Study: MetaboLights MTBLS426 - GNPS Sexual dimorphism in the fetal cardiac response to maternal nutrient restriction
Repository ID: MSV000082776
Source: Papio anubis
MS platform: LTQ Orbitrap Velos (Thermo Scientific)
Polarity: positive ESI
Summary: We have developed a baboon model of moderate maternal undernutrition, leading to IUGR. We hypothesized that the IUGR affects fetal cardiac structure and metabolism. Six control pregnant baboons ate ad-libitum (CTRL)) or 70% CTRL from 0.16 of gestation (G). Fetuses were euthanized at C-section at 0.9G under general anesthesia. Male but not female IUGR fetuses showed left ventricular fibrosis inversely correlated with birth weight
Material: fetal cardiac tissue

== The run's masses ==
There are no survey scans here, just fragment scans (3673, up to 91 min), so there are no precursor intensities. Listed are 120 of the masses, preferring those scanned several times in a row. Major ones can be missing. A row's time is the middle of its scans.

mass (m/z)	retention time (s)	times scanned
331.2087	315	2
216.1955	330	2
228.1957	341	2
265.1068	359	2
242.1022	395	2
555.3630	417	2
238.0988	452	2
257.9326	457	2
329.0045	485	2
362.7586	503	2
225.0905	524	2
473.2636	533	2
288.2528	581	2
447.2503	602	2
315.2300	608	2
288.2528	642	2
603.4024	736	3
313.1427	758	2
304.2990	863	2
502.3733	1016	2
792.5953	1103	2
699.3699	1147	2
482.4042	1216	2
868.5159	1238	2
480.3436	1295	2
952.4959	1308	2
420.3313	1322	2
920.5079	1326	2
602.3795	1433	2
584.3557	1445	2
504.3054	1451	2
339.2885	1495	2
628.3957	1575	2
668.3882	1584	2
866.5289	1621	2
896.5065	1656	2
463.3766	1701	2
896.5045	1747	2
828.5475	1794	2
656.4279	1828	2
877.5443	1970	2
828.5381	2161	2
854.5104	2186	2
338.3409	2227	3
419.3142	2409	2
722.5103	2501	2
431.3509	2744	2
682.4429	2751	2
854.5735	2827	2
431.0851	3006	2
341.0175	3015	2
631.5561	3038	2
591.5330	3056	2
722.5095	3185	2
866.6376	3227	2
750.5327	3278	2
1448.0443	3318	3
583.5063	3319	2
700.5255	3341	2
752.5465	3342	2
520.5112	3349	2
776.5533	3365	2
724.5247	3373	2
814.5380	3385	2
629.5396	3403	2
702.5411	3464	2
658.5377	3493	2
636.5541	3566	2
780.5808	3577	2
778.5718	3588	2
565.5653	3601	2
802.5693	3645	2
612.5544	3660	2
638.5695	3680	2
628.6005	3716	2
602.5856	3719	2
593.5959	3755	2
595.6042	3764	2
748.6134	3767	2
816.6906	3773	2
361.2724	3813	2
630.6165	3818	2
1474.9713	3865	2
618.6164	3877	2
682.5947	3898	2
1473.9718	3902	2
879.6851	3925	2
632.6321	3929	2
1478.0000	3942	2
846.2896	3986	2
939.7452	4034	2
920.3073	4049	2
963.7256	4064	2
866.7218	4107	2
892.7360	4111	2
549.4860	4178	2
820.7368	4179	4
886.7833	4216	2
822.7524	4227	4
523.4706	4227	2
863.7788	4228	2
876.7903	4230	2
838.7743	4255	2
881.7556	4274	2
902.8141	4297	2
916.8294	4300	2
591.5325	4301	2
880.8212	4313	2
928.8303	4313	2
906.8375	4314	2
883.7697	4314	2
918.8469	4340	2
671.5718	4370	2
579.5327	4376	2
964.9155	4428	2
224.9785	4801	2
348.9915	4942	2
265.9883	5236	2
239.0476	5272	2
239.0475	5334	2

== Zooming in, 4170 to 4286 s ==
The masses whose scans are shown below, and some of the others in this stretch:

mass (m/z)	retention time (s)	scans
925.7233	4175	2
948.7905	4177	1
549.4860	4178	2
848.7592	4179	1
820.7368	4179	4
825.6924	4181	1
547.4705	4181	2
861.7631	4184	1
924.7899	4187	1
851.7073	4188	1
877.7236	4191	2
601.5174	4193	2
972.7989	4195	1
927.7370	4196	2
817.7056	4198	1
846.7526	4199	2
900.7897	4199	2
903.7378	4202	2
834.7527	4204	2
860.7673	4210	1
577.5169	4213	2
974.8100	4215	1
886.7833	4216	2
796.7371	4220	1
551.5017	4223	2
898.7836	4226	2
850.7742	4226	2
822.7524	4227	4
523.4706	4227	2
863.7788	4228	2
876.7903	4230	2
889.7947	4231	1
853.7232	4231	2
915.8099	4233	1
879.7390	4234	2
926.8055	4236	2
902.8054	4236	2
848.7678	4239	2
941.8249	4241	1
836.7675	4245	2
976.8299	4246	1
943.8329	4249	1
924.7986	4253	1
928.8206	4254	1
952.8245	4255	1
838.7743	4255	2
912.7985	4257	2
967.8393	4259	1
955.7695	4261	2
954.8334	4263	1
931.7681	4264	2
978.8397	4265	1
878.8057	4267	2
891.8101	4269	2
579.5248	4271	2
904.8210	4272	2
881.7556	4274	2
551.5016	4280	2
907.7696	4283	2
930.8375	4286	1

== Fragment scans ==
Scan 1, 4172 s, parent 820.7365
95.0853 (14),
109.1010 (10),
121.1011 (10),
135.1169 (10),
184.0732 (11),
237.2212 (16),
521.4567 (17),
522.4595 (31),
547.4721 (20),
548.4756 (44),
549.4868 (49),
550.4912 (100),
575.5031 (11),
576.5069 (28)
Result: [M+NH4]+ of TG 48:2, C51H94O6 (rule-based lipid annotation).
Annotated peaks:
- 575.5031 = C37H67O4+
- 549.4868 = C35H65O4+
- 547.4721 = C35H63O4+
- 521.4567 = C33H61O4+
- 237.2212 = C16H29O+
- 135.1169 = C10H15+
- 121.1011 = C9H13+
- 109.1010 = C8H13+
- 95.0853 = C7H11+

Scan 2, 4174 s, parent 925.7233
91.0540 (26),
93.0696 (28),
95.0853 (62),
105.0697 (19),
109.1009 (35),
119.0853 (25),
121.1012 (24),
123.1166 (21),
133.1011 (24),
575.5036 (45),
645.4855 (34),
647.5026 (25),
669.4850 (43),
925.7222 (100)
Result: Ion formula probably C59H98NaO6+.
Annotated peaks:
- 925.7222 = precursor
- 669.4850 = C43H66NaO4+
- 575.5036 = C37H67O4+
- 133.1011 = C10H13+
- 123.1166 = C9H15+
- 121.1012 = C9H13+
- 119.0853 = C9H11+
- 109.1009 = C8H13+
- 105.0697 = C8H9+
- 95.0853 = C7H11+
- 93.0696 = C7H9+
- 91.0540 = C7H7+

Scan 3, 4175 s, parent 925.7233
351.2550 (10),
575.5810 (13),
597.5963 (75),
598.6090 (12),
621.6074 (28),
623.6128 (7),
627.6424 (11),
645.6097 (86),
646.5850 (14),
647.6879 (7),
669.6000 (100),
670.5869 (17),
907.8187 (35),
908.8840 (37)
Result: C59H98NaO6+; most likely C59H98O6 as [M+Na]+. No structure assigned. Likely class: Glycerolipids. A better scan would help confirm this.
Annotated peaks:
- 669.6000 = C41H81O6+

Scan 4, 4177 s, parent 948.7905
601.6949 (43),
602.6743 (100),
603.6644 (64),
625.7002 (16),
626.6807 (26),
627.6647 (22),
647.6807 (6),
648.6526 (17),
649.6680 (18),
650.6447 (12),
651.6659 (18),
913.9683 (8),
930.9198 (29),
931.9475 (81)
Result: Ion formula probably C61H104NO6+. The selected precursor is its M+2 isotope peak.

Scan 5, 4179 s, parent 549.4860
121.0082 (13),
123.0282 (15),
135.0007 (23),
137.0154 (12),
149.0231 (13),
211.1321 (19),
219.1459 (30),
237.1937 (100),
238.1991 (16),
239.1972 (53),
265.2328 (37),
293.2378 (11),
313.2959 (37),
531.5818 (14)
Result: Composition C35H65O4+; not identified further. A better scan would help confirm this. Much of the strong signal is not assigned to this ion.

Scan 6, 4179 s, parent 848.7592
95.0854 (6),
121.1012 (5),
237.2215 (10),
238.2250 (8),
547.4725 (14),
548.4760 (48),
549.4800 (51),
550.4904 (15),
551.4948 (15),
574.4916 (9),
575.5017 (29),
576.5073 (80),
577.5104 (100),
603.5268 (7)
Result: Ion formula probably C53H100NO6+. The selected precursor is its M+2 isotope peak.

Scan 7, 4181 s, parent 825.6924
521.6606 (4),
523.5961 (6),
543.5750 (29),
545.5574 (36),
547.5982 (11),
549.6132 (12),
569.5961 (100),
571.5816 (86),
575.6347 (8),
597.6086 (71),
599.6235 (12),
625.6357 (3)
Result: Elutes with scan 1, and together they fit one molecule, C51H94O6, as [M+NH4]+ there and [M+Na]+ here. So this ion is probably C51H94NaO6+.
Annotated peaks:
- 571.5816 = C40H75O+

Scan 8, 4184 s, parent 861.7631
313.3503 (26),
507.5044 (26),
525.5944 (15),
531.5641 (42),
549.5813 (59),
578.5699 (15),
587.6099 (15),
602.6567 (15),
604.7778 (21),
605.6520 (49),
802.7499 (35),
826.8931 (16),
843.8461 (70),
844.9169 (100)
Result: Ion formula probably C53H101N2O6+. This ion alone may not settle the call.

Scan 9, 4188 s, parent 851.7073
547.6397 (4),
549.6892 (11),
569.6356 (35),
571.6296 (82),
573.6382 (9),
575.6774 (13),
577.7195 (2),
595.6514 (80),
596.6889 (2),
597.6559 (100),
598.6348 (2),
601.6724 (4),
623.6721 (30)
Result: Composition C53H96NaO6+; not identified further. A better scan would help confirm this.

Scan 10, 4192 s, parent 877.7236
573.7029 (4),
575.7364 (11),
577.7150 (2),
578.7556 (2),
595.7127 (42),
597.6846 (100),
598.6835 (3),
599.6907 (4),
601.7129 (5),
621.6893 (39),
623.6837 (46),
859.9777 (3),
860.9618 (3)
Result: Composition C55H98NaO6+; not identified further. A better scan would help confirm this.

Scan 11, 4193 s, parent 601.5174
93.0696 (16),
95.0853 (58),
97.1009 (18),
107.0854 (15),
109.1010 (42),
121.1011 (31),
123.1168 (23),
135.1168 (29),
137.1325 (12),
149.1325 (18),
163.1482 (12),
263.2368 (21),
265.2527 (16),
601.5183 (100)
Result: Ion formula probably C39H69O4+.
Annotated peaks:
- 601.5183 = precursor
- 265.2527 = C18H33O+
- 263.2368 = C18H31O+
- 163.1482 = C12H19+
- 149.1325 = C11H17+
- 137.1325 = C10H17+
- 135.1168 = C10H15+
- 123.1168 = C9H15+
- 121.1011 = C9H13+
- 109.1010 = C8H13+
- 107.0854 = C8H11+
- 97.1009 = C7H13+
- 95.0853 = C7H11+
- 93.0696 = C7H9+

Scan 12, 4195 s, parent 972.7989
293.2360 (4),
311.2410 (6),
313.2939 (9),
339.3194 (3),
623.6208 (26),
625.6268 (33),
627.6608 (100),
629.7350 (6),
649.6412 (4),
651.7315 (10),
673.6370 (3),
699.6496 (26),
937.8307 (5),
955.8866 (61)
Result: Ion formula probably C63H106NO6+.

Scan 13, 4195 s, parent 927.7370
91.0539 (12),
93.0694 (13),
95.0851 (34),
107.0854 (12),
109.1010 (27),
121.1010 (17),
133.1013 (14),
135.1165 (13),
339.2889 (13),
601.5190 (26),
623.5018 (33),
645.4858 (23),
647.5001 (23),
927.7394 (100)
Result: C59H100NaO6+; most likely C59H100O6 as [M+Na]+. No structure assigned. Likely class: Glycerolipids.
Annotated peaks:
- 927.7394 = precursor
- 339.2889 = C21H39O3+
- 135.1165 = C10H15+
- 133.1013 = C10H13+
- 121.1010 = C9H13+
- 109.1010 = C8H13+
- 107.0854 = C8H11+
- 95.0851 = C7H11+
- 93.0694 = C7H9+
- 91.0539 = C7H7+

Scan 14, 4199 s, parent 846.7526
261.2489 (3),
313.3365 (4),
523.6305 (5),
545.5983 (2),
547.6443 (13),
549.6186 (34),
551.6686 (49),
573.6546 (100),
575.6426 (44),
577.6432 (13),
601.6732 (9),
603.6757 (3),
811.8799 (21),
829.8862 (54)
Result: Composition C53H100NO6+; not identified further. A better scan would help confirm this.

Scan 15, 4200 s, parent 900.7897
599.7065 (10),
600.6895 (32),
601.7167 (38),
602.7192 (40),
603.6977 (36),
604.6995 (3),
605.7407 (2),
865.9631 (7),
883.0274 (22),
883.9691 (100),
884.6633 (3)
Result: Ion formula probably C57H104NO6+. The selected precursor is its M+2 isotope peak.

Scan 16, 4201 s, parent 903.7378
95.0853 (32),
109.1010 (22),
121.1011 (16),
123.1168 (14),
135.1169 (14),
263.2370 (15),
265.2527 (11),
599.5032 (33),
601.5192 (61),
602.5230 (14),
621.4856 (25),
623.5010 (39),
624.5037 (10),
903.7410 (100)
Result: C57H100NaO6+; most likely C57H100O6 as [M+Na]+. No structure assigned. Likely class: Glycerolipids.
Annotated peaks:
- 903.7410 = precursor
- 265.2527 = C18H33O+
- 263.2370 = C18H31O+
- 135.1169 = C10H15+
- 123.1168 = C9H15+
- 121.1011 = C9H13+
- 109.1010 = C8H13+
- 95.0853 = C7H11+

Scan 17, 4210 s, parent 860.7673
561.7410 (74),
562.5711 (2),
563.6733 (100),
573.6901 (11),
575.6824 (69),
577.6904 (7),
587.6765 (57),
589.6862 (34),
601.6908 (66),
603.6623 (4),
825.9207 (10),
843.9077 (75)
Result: Ion formula probably C54H102NO6+. A better scan would help confirm this.

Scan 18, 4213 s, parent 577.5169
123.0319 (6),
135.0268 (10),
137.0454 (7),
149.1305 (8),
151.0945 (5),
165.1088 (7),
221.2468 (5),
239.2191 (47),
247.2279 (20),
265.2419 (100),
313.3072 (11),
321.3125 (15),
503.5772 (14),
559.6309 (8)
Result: Composition C37H69O4+; not identified further. A better scan would help confirm this. Much of the strong signal is not assigned to this ion.

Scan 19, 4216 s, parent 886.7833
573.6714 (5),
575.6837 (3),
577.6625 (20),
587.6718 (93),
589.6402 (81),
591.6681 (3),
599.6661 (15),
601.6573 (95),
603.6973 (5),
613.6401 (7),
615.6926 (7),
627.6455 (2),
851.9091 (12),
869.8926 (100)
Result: Ion formula probably C56H104NO6+.

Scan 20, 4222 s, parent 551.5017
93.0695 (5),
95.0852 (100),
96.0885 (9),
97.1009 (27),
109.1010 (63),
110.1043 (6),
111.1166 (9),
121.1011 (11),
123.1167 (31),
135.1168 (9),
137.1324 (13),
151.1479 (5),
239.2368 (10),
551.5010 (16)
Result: Composition C35H67O4+; not identified further. Likely class: Glycerolipids. A better scan would help confirm this.
Annotated peaks:
- 551.5010 = precursor
- 239.2368 = C16H31O+
- 151.1479 = C11H19+
- 137.1324 = C10H17+
- 135.1168 = C10H15+
- 123.1167 = C9H15+
- 121.1011 = C9H13+
- 111.1166 = C8H15+
- 109.1010 = C8H13+
- 97.1009 = C7H13+
- 95.0852 = C7H11+
- 93.0695 = C7H9+

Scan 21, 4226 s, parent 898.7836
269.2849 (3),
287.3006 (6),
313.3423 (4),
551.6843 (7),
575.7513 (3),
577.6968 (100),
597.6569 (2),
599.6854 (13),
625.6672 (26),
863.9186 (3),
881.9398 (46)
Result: Ion formula probably C57H104NO6+.

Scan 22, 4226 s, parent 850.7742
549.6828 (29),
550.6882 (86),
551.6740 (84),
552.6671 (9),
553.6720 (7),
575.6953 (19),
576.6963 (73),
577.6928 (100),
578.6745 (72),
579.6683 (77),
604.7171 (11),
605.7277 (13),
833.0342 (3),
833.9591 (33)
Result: Ion formula probably C53H102NO6+. The selected precursor is its M+2 isotope peak.

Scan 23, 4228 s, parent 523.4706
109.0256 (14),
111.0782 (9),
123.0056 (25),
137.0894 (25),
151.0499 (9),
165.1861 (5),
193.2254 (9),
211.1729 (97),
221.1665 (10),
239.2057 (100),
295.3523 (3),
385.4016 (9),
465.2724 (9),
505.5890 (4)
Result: Composition C33H63O4+; not identified further. A better scan would help confirm this. Much of the strong signal is not assigned to this ion.

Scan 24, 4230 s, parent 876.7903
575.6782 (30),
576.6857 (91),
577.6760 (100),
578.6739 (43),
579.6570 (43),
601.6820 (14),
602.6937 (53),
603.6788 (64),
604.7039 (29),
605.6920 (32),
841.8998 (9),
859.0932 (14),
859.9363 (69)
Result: Ion formula probably C55H104NO6+. The selected precursor is its M+2 isotope peak.

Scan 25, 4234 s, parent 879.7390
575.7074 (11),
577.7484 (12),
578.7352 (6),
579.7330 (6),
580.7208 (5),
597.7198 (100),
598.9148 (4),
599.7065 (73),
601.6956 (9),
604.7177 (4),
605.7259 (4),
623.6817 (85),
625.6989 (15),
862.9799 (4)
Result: Composition C55H100NaO6+; not identified further. A better scan would help confirm this.

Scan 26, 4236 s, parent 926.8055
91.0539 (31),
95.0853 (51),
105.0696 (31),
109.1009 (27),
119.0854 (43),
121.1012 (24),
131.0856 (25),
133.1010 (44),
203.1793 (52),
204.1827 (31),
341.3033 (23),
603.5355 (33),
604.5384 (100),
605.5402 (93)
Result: Ion formula probably C59H106NO6+. The selected precursor is its M+2 isotope peak.

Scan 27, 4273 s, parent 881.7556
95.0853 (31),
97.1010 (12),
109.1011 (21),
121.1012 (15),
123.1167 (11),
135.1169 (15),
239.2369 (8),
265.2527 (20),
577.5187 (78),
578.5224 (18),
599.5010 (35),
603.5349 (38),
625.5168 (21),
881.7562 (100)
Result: C55H102NaO6+; most likely C55H102O6 as [M+Na]+. No structure assigned. Likely class: Glycerolipids.
Annotated peaks:
- 881.7562 = precursor
- 625.5168 = C39H70NaO4+
- 265.2527 = C18H33O+
- 239.2369 = C16H31O+
- 135.1169 = C10H15+
- 123.1167 = C9H15+
- 121.1012 = C9H13+
- 109.1011 = C8H13+
- 97.1010 = C7H13+
- 95.0853 = C7H11+

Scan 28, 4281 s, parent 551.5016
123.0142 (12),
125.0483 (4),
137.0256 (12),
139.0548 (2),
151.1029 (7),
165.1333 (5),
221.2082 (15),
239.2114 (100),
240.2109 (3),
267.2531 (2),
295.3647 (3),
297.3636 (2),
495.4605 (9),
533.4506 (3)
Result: Composition C35H67O4+; not identified further. A better scan would help confirm this. Much of the strong signal is not assigned to this ion.

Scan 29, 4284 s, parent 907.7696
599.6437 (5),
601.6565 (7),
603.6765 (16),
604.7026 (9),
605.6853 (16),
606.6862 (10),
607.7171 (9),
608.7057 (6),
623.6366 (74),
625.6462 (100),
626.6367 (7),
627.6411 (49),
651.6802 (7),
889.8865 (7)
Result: C57H104NaO6+; most likely C57H104O6 as [M+Na]+. No structure assigned. Likely class: Glycerolipids. A better scan would help confirm this.
Annotated peaks:
- 625.6462 = C41H85O3+
- 603.6765 = C43H87+

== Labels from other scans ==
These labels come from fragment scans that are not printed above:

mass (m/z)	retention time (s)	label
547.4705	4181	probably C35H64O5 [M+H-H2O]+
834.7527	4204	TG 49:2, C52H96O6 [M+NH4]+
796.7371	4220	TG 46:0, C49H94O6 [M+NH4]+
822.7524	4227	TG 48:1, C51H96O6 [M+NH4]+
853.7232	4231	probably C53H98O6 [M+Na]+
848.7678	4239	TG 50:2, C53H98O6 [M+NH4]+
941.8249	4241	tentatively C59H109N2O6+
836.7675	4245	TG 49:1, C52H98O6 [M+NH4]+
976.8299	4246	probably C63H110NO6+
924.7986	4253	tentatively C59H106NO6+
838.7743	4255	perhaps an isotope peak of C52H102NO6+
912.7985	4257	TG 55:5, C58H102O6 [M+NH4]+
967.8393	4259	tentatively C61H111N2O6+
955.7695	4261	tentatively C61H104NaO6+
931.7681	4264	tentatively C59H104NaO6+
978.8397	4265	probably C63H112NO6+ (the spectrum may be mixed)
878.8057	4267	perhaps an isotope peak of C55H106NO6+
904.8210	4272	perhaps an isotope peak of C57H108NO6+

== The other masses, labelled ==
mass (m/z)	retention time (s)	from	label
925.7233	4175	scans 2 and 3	probably C59H98O6 [M+Na]+
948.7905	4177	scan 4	perhaps an isotope peak of C61H104NO6+
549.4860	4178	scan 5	probably C35H65O4+ (the spectrum may be mixed)
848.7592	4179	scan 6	perhaps an isotope peak of C53H100NO6+
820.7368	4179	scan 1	TG 48:2, C51H94O6 [M+NH4]+
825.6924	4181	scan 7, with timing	probably [M+Na]+ of the molecule that gives 820.7368 (TG 48:2)
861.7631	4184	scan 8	tentatively C53H101N2O6+
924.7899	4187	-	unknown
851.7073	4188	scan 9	probably C53H96NaO6+
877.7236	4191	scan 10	probably C55H98NaO6+
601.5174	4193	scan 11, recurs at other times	tentatively C39H69O4+ (perhaps background, or a peak's tail)
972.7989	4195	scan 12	tentatively C63H106NO6+
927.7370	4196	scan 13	probably C59H100O6 [M+Na]+
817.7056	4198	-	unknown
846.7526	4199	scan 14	probably C53H100NO6+
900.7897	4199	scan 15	perhaps an isotope peak of C57H104NO6+
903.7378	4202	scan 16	probably C57H100O6 [M+Na]+
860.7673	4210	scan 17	tentatively C54H102NO6+
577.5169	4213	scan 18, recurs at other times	probably C37H69O4+ (the spectrum may be mixed) (perhaps background, or a peak's tail)
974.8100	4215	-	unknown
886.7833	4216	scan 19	tentatively C56H104NO6+
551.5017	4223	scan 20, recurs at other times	probably C35H67O4+ (perhaps background, or a peak's tail)
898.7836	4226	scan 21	tentatively C57H104NO6+
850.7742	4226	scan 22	perhaps an isotope peak of C53H102NO6+
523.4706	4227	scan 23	probably C33H63O4+ (the spectrum may be mixed)
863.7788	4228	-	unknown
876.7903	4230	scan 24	perhaps an isotope peak of C55H104NO6+
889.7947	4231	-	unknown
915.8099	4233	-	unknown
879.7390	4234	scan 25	probably C55H100NaO6+
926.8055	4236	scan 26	perhaps an isotope peak of C59H106NO6+
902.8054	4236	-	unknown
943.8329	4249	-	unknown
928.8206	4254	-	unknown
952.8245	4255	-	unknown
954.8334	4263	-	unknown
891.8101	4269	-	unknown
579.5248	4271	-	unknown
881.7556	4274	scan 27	probably C55H102O6 [M+Na]+
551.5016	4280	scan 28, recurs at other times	probably C35H67O4+ (the spectrum may be mixed) (perhaps background, or a peak's tail)
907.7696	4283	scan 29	probably C57H104O6 [M+Na]+
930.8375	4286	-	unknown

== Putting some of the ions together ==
- At 4179 s, 2 masses probably come from one molecule, TG 48:2 (C51H94O6): 820.7368 [M+NH4]+ and 825.6924 [M+Na]+.